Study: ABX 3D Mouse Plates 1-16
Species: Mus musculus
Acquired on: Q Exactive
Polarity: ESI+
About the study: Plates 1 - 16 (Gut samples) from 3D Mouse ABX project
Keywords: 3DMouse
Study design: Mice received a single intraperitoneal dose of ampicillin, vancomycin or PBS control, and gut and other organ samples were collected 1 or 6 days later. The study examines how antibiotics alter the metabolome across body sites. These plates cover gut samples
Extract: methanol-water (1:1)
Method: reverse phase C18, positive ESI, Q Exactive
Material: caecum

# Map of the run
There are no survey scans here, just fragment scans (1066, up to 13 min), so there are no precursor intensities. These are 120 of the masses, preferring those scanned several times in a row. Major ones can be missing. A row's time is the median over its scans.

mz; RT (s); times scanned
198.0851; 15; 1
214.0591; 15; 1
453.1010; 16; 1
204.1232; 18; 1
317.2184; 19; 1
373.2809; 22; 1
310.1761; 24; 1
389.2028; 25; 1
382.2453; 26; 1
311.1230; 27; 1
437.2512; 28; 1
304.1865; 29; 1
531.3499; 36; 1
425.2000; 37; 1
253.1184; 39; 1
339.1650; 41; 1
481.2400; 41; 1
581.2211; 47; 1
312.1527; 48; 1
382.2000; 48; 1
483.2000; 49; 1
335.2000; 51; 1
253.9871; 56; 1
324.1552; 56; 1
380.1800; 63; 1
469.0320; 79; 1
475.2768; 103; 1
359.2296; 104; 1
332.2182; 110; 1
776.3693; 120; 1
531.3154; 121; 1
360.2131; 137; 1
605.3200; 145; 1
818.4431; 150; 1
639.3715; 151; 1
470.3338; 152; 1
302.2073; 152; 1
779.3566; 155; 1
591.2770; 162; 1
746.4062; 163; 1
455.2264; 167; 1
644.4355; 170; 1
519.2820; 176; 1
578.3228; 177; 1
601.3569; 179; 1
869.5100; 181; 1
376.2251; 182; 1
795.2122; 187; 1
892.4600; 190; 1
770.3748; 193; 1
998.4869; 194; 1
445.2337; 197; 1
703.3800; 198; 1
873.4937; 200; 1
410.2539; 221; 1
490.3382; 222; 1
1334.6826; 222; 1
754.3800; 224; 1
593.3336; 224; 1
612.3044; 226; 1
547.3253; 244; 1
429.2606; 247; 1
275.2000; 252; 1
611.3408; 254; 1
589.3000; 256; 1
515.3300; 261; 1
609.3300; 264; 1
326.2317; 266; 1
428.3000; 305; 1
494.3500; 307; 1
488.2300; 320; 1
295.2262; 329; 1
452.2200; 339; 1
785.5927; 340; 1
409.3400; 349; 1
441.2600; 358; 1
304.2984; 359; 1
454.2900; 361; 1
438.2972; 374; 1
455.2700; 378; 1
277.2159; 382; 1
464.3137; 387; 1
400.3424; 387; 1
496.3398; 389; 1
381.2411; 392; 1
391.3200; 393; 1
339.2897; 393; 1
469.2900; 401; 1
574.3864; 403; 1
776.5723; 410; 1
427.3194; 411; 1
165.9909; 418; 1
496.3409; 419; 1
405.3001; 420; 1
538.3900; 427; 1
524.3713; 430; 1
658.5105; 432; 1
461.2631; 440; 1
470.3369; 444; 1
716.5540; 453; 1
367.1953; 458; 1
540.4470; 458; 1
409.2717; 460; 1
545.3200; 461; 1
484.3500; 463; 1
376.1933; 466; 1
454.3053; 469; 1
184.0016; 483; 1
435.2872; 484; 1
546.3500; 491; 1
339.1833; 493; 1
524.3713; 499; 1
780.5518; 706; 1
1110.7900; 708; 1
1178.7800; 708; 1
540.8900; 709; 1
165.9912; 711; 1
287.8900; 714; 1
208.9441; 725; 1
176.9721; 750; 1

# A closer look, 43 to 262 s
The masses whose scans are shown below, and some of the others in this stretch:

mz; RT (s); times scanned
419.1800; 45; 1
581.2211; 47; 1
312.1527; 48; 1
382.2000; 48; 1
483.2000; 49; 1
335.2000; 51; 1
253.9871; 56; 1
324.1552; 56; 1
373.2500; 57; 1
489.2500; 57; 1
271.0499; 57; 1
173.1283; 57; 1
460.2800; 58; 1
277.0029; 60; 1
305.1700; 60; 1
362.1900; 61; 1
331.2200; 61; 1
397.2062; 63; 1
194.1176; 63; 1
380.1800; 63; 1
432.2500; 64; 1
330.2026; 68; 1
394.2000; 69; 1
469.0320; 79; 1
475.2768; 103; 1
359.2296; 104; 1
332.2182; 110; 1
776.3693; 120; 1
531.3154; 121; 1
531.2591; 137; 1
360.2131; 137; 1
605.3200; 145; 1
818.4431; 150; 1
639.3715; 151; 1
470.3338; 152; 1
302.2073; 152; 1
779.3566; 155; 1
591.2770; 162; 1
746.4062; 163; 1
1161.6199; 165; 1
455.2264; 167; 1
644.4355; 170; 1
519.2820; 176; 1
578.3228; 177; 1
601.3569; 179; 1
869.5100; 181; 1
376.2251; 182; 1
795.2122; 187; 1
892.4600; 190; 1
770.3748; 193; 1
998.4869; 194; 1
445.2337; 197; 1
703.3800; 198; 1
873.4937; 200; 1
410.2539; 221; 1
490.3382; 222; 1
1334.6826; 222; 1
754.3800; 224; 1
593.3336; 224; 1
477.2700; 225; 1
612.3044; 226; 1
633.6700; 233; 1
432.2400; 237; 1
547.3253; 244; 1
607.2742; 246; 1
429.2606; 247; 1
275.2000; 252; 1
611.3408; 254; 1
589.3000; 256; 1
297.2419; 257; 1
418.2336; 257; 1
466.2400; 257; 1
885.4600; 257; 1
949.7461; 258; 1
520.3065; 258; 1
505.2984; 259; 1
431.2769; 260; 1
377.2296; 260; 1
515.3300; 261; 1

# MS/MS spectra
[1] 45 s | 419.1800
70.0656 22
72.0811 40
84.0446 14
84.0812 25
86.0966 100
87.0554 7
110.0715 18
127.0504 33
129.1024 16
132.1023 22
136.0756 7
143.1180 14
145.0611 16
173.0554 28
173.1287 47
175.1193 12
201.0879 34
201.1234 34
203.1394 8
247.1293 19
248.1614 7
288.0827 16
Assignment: C16H27N4O9+; most likely C16H26N4O9 as [M+H]+. No structure assigned. (p = 0.87).
Fragment ions: 288.0827 C10H14N3O7+ | 248.1614 C10H22N3O4+ | 247.1293 C10H19N2O5+ | 203.1394 C9H19N2O3+ | 201.1234 C9H17N2O3+ | 201.0879 C8H13N2O4+ | 175.1193 C6H15N4O2+ | 173.1287 C8H17N2O2+ | 173.0554 C6H9N2O4+ | 145.0611 C5H9N2O3+ | 143.1180 C7H15N2O+ | 136.0756 C8H10NO+ | 132.1023 C6H14NO2+ | 127.0504 C5H7N2O2+ | 110.0715 C5H8N3+ | 87.0554 C3H7N2O+ | 86.0966 C5H12N+ | 84.0812 C5H10N+ | 84.0446 C4H6NO+ | 72.0811 C4H10N+ | 70.0656 C4H8N+

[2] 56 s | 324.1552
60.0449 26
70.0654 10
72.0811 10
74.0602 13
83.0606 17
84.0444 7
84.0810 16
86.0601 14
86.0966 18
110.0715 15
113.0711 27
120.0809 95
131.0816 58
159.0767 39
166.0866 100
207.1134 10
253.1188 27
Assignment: [M+H]+ of C15H21N3O5; probably Ala-Ser-Phe, CC(N)C(=O)NC(CO)C(=O)NC(Cc1ccccc1)C(=O)O or a near isomer. (p = 0.77).
Fragment ions: 253.1188 C12H17N2O4+ (C3H5NO lost) | 207.1134 C11H15N2O2+ | 166.0866 C9H12NO2+ | 159.0767 C6H11N2O3+ | 131.0816 C5H11N2O2+ | 120.0809 C8H10N+ | 113.0711 C5H9N2O+ | 110.0715 C5H8N3+ | 86.0966 C5H12N+ | 86.0601 C4H8NO+ | 84.0810 C5H10N+ | 84.0444 C4H6NO+ | 83.0606 C4H7N2+ | 74.0602 C3H8NO+ | 72.0811 C4H10N+ | 70.0654 C4H8N+ | 60.0449 C2H6NO+

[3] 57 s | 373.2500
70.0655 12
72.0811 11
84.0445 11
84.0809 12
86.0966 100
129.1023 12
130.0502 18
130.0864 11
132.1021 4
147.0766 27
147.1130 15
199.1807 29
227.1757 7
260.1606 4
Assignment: Candidate ion formulas, none certain: C22H33N2O3+, score 0.10. Fragments with one fitting formula: 147.1130 C6H15N2O2+, 147.0766 C5H11N2O3+, 130.0864 C6H12NO2+, 130.0502 C5H8NO3+, 86.0966 C5H12N+, 84.0809 C5H10N+, 84.0445 C4H6NO+, 72.0811 C4H10N+, 70.0655 C4H8N+.

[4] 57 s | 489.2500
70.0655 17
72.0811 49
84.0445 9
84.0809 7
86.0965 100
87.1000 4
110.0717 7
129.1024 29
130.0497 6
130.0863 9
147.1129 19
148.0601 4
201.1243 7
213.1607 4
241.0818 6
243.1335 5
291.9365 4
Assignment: Ion formula probably C20H37N6O6S+. This ion alone may not settle the call. (p = 0.56).
Fragment ions: 243.1335 C11H19N2O4+ | 241.0818 C10H13N2O5+ | 213.1607 C11H21N2O2+ | 201.1243 C9H17N2O3+ | 148.0601 C5H10NO4+ | 147.1129 C6H15N2O2+ | 130.0863 C6H12NO2+ | 130.0497 C5H8NO3+ | 110.0717 C5H8N3+ | 86.0965 C5H12N+ | 84.0809 C5H10N+ | 84.0445 C4H6NO+ | 72.0811 C4H10N+ | 70.0655 C4H8N+

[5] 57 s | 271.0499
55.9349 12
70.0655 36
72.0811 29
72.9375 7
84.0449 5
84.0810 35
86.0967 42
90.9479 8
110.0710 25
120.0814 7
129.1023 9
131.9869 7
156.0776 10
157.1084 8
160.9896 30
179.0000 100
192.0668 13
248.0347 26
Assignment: Likely iron adduct ion: FeC10H17NO4+. (p = 0.55)

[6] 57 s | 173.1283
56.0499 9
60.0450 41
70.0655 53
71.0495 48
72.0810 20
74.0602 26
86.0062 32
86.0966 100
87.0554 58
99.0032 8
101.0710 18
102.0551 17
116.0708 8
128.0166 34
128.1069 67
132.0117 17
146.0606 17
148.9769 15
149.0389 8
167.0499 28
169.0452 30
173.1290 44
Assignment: Ion formula probably C8H17N2O2+. (p = 0.54).
Fragment ions: 173.1290 C8H17N2O2+ (precursor) | 128.1069 C7H14NO+ (CH3NO lost) | 116.0708 C5H10NO2+ (C3H7N lost) | 102.0551 C4H8NO2+ (C4H9N lost) | 101.0710 C4H9N2O+ (C4H8O lost) | 87.0554 C3H7N2O+ (C5H10O lost) | 86.0966 C5H12N+ (C3H5NO2 lost) | 74.0602 C3H8NO+ (C5H9NO lost) | 72.0810 C4H10N+ | 71.0495 C4H7O+ | 70.0655 C4H8N+ | 60.0450 C2H6NO+ | 56.0499 C3H6N+

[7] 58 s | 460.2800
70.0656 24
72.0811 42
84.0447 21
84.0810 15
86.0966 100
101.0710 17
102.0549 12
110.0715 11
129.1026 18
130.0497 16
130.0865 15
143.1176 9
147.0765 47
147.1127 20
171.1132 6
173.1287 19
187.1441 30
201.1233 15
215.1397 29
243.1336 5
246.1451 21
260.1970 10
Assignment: Ion formula probably C21H44NNaO6P+. The call may need more than this one scan. (p = 0.62).
Fragment ions: 130.0865 C6H12NO2+ | 130.0497 C5H8NO3+ | 102.0549 C4H8NO2+ | 86.0966 C5H12N+ | 84.0810 C5H10N+ | 84.0447 C4H6NO+ | 72.0811 C4H10N+ | 70.0656 C4H8N+

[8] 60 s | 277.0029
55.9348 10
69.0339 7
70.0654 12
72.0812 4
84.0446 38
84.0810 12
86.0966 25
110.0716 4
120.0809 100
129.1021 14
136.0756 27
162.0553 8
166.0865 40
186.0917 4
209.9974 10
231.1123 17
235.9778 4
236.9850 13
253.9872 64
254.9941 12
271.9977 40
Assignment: Fragments with one fitting formula: 70.0654 C4H8N+, 69.0339 C4H5O+.

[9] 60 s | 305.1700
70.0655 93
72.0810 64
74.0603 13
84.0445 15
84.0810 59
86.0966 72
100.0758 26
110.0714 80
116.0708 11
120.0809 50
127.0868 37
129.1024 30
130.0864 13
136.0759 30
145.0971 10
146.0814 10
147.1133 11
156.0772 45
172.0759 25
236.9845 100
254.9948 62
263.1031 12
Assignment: C13H25N2O6+; most likely C13H24N2O6 as [M+H]+. No structure assigned. This scan alone may not settle the call. (p = 0.77).
Fragment ions: 172.0759 C11H10NO+ | 147.1133 C6H15N2O2+ | 146.0814 C6H12NO3+ | 145.0971 C6H13N2O2+ | 136.0759 C8H10NO+ | 130.0864 C6H12NO2+ | 127.0868 C6H11N2O+ | 120.0809 C8H10N+ | 116.0708 C5H10NO2+ | 100.0758 C5H10NO+ | 86.0966 C5H12N+ | 84.0810 C5H10N+ | 84.0445 C4H6NO+ | 74.0603 C3H8NO+ | 72.0810 C4H10N+ | 70.0655 C4H8N+

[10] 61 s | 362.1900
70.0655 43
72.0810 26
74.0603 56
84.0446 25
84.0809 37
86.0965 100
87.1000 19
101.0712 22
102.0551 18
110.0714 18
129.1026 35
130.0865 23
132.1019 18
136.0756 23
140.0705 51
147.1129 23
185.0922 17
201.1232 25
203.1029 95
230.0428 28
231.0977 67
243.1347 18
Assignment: C15H28N3O7+; most likely C15H27N3O7 as [M+H]+. No structure assigned. (p = 0.96).
Chance of each structure for C15H27N3O7 [M+H]+: Thr-Glu-Leu, CC(C)CC(NC(=O)C(CCC(=O)O)NC(=O)C(N)C(C)O)C(=O)O (0.25) | Thr-Glu-Ile, CCC(C)C(NC(=O)C(CCC(=O)O)NC(=O)C(N)C(C)O)C(=O)O (0.09) | not listed (0.66)
Fragment ions: 243.1347 C11H19N2O4+ | 231.0977 C9H15N2O5+ | 230.0428 C9H10O7+• | 203.1029 C8H15N2O4+ | 201.1232 C9H17N2O3+ | 185.0922 C8H13N2O3+ | 147.1129 C6H15N2O2+ | 140.0705 C7H10NO2+ | 136.0756 C8H10NO+ | 132.1019 C6H14NO2+ | 130.0865 C6H12NO2+ | 110.0714 C5H8N3+ | 102.0551 C4H8NO2+ | 101.0712 C4H9N2O+ | 86.0965 C5H12N+ | 84.0809 C5H10N+ | 84.0446 C4H6NO+ | 74.0603 C3H8NO+ | 72.0810 C4H10N+ | 70.0655 C4H8N+

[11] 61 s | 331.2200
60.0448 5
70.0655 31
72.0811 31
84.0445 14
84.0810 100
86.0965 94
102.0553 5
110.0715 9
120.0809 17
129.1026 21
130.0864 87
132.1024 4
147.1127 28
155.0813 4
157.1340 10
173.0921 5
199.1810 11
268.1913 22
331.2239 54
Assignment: Fragments with one fitting formula: 147.1127 C6H15N2O2+, 130.0864 C6H12NO2+, 120.0809 C8H10N+, 110.0715 C5H8N3+, 86.0965 C5H12N+, 84.0810 C5H10N+, 84.0445 C4H6NO+, 72.0811 C4H10N+, 70.0655 C4H8N+.

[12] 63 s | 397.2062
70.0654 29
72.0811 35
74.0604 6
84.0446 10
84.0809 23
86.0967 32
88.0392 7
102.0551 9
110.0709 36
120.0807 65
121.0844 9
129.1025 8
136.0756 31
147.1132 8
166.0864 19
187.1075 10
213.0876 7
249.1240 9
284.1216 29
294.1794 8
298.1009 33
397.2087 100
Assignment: Fragments with one fitting formula: 147.1132 C6H15N2O2+, 136.0756 C8H10NO+, 120.0807 C8H10N+, 110.0709 C5H8N3+, 102.0551 C4H8NO2+, 88.0392 C3H6NO2+, 86.0967 C5H12N+, 84.0809 C5H10N+, 84.0446 C4H6NO+, 74.0604 C3H8NO+, 72.0811 C4H10N+, 70.0654 C4H8N+.

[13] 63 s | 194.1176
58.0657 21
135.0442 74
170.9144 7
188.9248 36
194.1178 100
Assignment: [M]+ of C11H16NO2; a weak lead is (4-carboxyphenyl)methyl-trimethylazanium, C[N+](C)(C)Cc1ccc(C(=O)O)cc1 or something close to it. (p = 0.51). Likely class: Benzene and substituted derivatives.
Chance of each structure for C11H16NO2 [M]+: (4-carboxyphenyl)methyl-trimethylazanium, C[N+](C)(C)Cc1ccc(C(=O)O)cc1 (0.43) | (3-carboxyphenyl)methyl-trimethylazanium, C[N+](C)(C)Cc1cccc(C(=O)O)c1 (0.03) | not listed (0.54)
Fragment ions: 194.1178 C11H16NO2+ (precursor) | 135.0442 C8H7O2+ (C3H9N lost) | 58.0657 C3H8N+

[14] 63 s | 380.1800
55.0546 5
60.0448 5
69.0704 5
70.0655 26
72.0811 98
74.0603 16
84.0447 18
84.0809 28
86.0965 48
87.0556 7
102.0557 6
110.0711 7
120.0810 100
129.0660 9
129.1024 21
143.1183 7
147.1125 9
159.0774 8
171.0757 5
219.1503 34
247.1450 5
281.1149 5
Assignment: [M+H]+ of C18H25N3O6; a weak lead is Val-Phe-Asp, CC(C)C(N)C(=O)NC(Cc1ccccc1)C(=O)NC(CC(=O)O)C(=O)O or something close to it. (p = 0.60).
Fragment ions: 247.1450 C14H19N2O2+ | 219.1503 C13H19N2O+ | 171.0757 C7H11N2O3+ | 159.0774 C6H11N2O3+ | 147.1125 C6H15N2O2+ | 143.1183 C7H15N2O+ | 129.0660 C5H9N2O2+ | 120.0810 C8H10N+ | 110.0711 C5H8N3+ | 102.0557 C4H8NO2+ | 87.0556 C3H7N2O+ | 86.0965 C5H12N+ | 84.0809 C5H10N+ | 84.0447 C4H6NO+ | 74.0603 C3H8NO+ | 72.0811 C4H10N+ | 70.0655 C4H8N+ | 69.0704 C5H9+ | 60.0448 C2H6NO+ | 55.0546 C4H7+

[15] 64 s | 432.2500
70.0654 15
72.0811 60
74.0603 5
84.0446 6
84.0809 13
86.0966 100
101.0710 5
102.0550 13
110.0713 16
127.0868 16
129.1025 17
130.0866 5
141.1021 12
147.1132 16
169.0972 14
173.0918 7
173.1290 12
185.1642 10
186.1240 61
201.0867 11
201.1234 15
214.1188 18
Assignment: Candidate ion formulas, none certain: C23H34N3O5+, score 0.23. Fragments with one fitting formula: 173.1290 C8H17N2O2+, 173.0918 C7H13N2O3+, 169.0972 C8H13N2O2+, 147.1132 C6H15N2O2+, 127.0868 C6H11N2O+, 110.0713 C5H8N3+, 102.0550 C4H8NO2+, 86.0966 C5H12N+, 84.0809 C5H10N+, 84.0446 C4H6NO+, 72.0811 C4H10N+, 70.0654 C4H8N+.

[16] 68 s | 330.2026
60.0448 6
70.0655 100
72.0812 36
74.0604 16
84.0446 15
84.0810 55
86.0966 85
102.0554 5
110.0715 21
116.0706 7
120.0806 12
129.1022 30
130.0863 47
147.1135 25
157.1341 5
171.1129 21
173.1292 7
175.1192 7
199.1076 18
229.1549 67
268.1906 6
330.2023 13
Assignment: C15H28N3O5+; most likely C15H27N3O5 as [M+H]+. No structure assigned. (p = 0.86).
Fragment ions: 330.2023 C15H28N3O5+ (precursor) | 229.1549 C11H21N2O3+ | 199.1076 C9H15N2O3+ | 173.1292 C8H17N2O2+ | 171.1129 C8H15N2O2+ | 157.1341 C8H17N2O+ | 147.1135 C6H15N2O2+ | 130.0863 C6H12NO2+ | 120.0806 C8H10N+ | 116.0706 C5H10NO2+ | 110.0715 C5H8N3+ | 102.0554 C4H8NO2+ | 86.0966 C5H12N+ | 84.0810 C5H10N+ | 84.0446 C4H6NO+ | 74.0604 C3H8NO+ | 72.0812 C4H10N+ | 70.0655 C4H8N+ | 60.0448 C2H6NO+

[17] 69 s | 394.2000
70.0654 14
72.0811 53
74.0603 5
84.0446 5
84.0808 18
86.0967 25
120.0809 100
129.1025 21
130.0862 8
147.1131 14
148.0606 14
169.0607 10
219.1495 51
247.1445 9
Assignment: Candidate ion formulas, none certain: C16H32N3O6S+, score 0.39. Fragments with one fitting formula: 169.0607 C7H9N2O3+, 147.1131 C6H15N2O2+, 120.0809 C8H10N+, 86.0967 C5H12N+, 84.0808 C5H10N+, 84.0446 C4H6NO+, 72.0811 C4H10N+, 70.0654 C4H8N+.

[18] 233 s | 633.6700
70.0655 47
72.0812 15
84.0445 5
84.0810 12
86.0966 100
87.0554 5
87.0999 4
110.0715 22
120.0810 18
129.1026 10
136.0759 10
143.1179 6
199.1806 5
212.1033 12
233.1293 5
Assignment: Fragments with one fitting formula: 143.1179 C7H15N2O+, 136.0759 C8H10NO+, 120.0810 C8H10N+, 110.0715 C5H8N3+, 86.0966 C5H12N+, 84.0810 C5H10N+, 72.0812 C4H10N+, 70.0655 C4H8N+.

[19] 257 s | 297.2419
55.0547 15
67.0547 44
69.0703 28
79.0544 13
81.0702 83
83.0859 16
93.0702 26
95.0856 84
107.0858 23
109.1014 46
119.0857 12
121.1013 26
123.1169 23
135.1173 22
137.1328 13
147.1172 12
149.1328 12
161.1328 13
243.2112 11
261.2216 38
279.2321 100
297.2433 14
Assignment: Tentatively the lipid FA 18:1;O2 (C18H34O4, [M+H-H2O]+). (p = 0.55).
Fragment ions: 297.2433 C18H33O3+ (precursor) | 279.2321 C18H31O2+ (H2O lost) | 261.2216 C18H29O+ (2 H2O lost) | 243.2112 C18H27+ (3 H2O lost) | 161.1328 C12H17+ | 149.1328 C11H17+ | 147.1172 C11H15+ | 137.1328 C10H17+ | 135.1173 C10H15+ | 123.1169 C9H15+ | 121.1013 C9H13+ | 119.0857 C9H11+ | 109.1014 C8H13+ | 107.0858 C8H11+ | 95.0856 C7H11+ | 93.0702 C7H9+ | 83.0859 C6H11+ | 81.0702 C6H9+ | 79.0544 C6H7+ | 69.0703 C5H9+ | 67.0547 C5H7+ | 55.0547 C4H7+

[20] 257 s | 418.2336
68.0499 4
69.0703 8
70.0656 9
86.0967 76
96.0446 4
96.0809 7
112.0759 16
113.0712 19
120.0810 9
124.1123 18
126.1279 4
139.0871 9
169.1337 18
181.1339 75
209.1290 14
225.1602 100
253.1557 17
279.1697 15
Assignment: Candidate ion formulas, none certain: C22H32N3O5+, score 0.69. If right, neutral C22H31N3O5, [M+H]+. Assuming C22H32N3O5+: fragments: 279.1697 C15H23N2O3+, 253.1557 C13H21N2O3+, 225.1602 C12H21N2O2+, 209.1290 C11H17N2O2+, 181.1339 C10H17N2O+, 169.1337 C9H17N2O+, 139.0871 C7H11N2O+, 126.1279 C8H16N+, 124.1123 C8H14N+, 120.0810 C8H10N+, 113.0712 C5H9N2O+, 112.0759 C6H10NO+, 96.0809 C6H10N+, 96.0446 C5H6NO+, 86.0967 C5H12N+, 70.0656 C4H8N+, 69.0703 C5H9+, 68.0499 C4H6N+.

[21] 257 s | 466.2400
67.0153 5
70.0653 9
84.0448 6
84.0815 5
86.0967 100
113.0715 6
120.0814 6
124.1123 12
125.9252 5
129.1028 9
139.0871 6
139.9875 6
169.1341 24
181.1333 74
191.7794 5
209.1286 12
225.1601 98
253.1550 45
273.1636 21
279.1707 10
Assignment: Fragments with one fitting formula: 169.1341 C9H17N2O+, 139.0871 C7H11N2O+, 124.1123 C8H14N+, 120.0814 C8H10N+, 113.0715 C5H9N2O+, 86.0967 C5H12N+, 84.0815 C5H10N+, 84.0448 C4H6NO+, 70.0653 C4H8N+.

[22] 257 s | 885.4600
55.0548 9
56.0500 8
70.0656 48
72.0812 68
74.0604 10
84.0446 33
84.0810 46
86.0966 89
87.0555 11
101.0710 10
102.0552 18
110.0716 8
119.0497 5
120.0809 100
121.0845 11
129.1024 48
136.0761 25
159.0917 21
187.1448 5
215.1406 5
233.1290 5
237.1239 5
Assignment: Fragments with one fitting formula: 159.0917 C10H11N2+, 136.0761 C8H10NO+, 120.0809 C8H10N+, 110.0716 C5H8N3+, 102.0552 C4H8NO2+, 101.0710 C4H9N2O+, 87.0555 C3H7N2O+, 86.0966 C5H12N+, 84.0810 C5H10N+, 84.0446 C4H6NO+, 74.0604 C3H8NO+, 72.0812 C4H10N+, 70.0656 C4H8N+, 56.0500 C3H6N+, 55.0548 C4H7+.

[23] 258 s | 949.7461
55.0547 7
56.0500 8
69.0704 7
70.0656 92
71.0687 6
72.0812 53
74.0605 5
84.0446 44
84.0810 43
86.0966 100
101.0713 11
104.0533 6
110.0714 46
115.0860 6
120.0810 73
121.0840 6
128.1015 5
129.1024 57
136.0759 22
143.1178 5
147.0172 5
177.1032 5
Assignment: Fragments with one fitting formula: 136.0759 C8H10NO+, 120.0810 C8H10N+, 115.0860 C5H11N2O+, 110.0714 C5H8N3+, 101.0713 C4H9N2O+, 86.0966 C5H12N+, 84.0810 C5H10N+, 84.0446 C4H6NO+, 74.0605 C3H8NO+, 72.0812 C4H10N+, 70.0656 C4H8N+, 69.0704 C5H9+, 56.0500 C3H6N+, 55.0547 C4H7+.

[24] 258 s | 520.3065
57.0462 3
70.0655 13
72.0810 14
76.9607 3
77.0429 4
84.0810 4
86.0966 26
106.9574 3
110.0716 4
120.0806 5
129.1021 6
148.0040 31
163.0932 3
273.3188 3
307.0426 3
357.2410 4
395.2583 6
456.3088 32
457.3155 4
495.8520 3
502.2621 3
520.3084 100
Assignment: C27H47NNaO5S+; most likely C27H47NO5S as [M+Na]+. No structure assigned. (p = 0.77).
Chance of each structure for C27H47NO5S [M+Na]+: CC1CCC2(C)C(C1)CC(O)C1C2CCC2(C)C(C(C)CCC(=O)NCCS(=O)(=O)O)CCC12 (0.08) | CC(CCC(=O)NCCS(=O)(=O)O)C1CCC2C1(C)CCC1C3(C)CCCCC3CC(O)C12C (0.07) | COC1CCC2(C)C(CCC3C2CCC2(C)C(C(C)CCC(=O)NCCS(=O)(=O)O)CCC32)C1 (in silico) (0.07) | CC(CCCC(=O)NCCS(=O)(=O)O)C1CCC2C3CCC4CC(O)CCC4(C)C3CCC12C (in silico) (0.04) | CC(CC(C)C1CCC2C3CCC4CC(O)CCC4(C)C3CCC12C)C(=O)NCCS(=O)(=O)O (0.04) | not listed (0.70)
Fragment ions: 520.3084 C27H47NNaO5S+ (precursor) | 457.3155 C26H44NNaO4+• | 456.3088 C26H43NNaO4+ (CH4OS lost) | 395.2583 C21H40NaO3S+ | 357.2410 C21H34NaO3+ | 120.0806 C8H10N+ | 86.0966 C5H12N+ | 84.0810 C5H10N+ | 77.0429 C3H9S+ | 72.0810 C4H10N+ | 70.0655 C4H8N+

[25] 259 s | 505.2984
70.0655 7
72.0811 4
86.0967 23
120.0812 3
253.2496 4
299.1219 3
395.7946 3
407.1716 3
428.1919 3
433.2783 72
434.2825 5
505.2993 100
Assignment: Fragments with one fitting formula: 86.0967 C5H12N+, 72.0811 C4H10N+, 70.0655 C4H8N+.

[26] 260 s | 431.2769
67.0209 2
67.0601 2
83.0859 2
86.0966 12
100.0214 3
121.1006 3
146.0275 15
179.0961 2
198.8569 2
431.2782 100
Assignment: Fragments with one fitting formula: 121.1006 C9H13+, 86.0966 C5H12N+, 83.0859 C6H11+.

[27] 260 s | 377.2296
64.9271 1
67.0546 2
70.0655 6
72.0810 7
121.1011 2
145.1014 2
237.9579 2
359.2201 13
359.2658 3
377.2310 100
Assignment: Losses from the precursor: H2O to 359.2201. Fragments with one fitting formula: 145.1014 C11H13+, 121.1011 C9H13+, 72.0810 C4H10N+, 70.0655 C4H8N+, 67.0546 C5H7+.

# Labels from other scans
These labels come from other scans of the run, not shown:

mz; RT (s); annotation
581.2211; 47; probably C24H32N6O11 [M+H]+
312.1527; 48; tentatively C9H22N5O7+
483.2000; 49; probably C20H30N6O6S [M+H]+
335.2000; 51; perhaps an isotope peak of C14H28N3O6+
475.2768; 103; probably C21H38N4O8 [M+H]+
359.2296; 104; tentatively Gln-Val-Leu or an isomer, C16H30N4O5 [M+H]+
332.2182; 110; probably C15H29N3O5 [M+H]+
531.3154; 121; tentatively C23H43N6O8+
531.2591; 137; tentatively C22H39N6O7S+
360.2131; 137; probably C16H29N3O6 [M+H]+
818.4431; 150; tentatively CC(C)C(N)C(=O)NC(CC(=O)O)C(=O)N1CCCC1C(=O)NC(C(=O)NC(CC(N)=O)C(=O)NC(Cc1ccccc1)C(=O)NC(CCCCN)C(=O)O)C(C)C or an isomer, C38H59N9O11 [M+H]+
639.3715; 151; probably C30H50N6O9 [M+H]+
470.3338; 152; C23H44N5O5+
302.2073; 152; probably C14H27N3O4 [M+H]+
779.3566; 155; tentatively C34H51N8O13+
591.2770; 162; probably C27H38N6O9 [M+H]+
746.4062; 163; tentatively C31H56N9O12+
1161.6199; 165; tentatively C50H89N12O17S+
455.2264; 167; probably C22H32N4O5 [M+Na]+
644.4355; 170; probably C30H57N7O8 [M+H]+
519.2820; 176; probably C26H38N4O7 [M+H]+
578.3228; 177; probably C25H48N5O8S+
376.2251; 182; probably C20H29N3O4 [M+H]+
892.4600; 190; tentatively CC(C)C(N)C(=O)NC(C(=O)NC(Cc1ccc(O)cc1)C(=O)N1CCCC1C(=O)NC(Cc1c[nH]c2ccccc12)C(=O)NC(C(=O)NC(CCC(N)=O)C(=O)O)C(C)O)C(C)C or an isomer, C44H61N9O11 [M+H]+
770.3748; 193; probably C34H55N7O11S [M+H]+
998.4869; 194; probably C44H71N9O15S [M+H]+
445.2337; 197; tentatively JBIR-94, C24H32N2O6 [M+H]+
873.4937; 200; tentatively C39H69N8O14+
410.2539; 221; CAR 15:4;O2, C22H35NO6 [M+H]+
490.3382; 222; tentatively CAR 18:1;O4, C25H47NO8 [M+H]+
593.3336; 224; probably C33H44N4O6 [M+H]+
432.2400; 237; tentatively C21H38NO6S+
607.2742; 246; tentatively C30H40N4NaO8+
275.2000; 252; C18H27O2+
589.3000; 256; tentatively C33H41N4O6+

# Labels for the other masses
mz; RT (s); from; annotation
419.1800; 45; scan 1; probably C16H26N4O9 [M+H]+
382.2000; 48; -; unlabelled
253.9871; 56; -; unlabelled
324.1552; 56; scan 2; likely Ala-Ser-Phe or an isomer, C15H21N3O5 [M+H]+
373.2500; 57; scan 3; unlabelled
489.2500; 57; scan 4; tentatively C20H37N6O6S+
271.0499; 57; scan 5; probably an iron adduct ion
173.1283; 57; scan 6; tentatively C8H17N2O2+
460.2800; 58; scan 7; tentatively C21H44NNaO6P+
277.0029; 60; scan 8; unlabelled
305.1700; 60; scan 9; probably C13H24N2O6 [M+H]+
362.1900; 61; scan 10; probably C15H27N3O7 [M+H]+
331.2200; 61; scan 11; unlabelled
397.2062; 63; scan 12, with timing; probably [M+NH4]+ of the molecule that gives 380.1800 (tentatively Val-Phe-Asp or an isomer)
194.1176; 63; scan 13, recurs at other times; tentatively (4-carboxyphenyl)methyl-trimethylazanium or an isomer, C11H16NO2 [M]+, usually a lab contaminant (perhaps background, or a peak's tail)
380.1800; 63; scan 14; tentatively Val-Phe-Asp or an isomer, C18H25N3O6 [M+H]+
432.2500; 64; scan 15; unlabelled
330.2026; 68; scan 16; probably C15H27N3O5 [M+H]+
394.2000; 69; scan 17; unlabelled
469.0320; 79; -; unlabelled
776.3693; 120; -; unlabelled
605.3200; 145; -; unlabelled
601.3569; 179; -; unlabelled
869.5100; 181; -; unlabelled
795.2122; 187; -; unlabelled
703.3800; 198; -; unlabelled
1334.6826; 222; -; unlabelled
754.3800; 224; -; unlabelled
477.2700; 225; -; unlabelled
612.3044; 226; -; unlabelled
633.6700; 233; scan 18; unlabelled
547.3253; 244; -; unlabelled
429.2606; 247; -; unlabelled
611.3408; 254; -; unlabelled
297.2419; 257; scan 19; tentatively FA 18:1;O2, C18H34O4 [M+H-H2O]+
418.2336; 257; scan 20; unlabelled
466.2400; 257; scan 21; unlabelled
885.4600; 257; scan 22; unlabelled
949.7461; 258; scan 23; unlabelled
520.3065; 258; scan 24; probably C27H47NO5S [M+Na]+
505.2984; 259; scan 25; unlabelled
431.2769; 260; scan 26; unlabelled
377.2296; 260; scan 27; unlabelled
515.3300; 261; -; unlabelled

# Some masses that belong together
- At 63 s, 2 masses probably come from one molecule, tentatively Val-Phe-Asp or an isomer (C18H25N3O6): 380.1800 [M+H]+ and 397.2062 [M+NH4]+.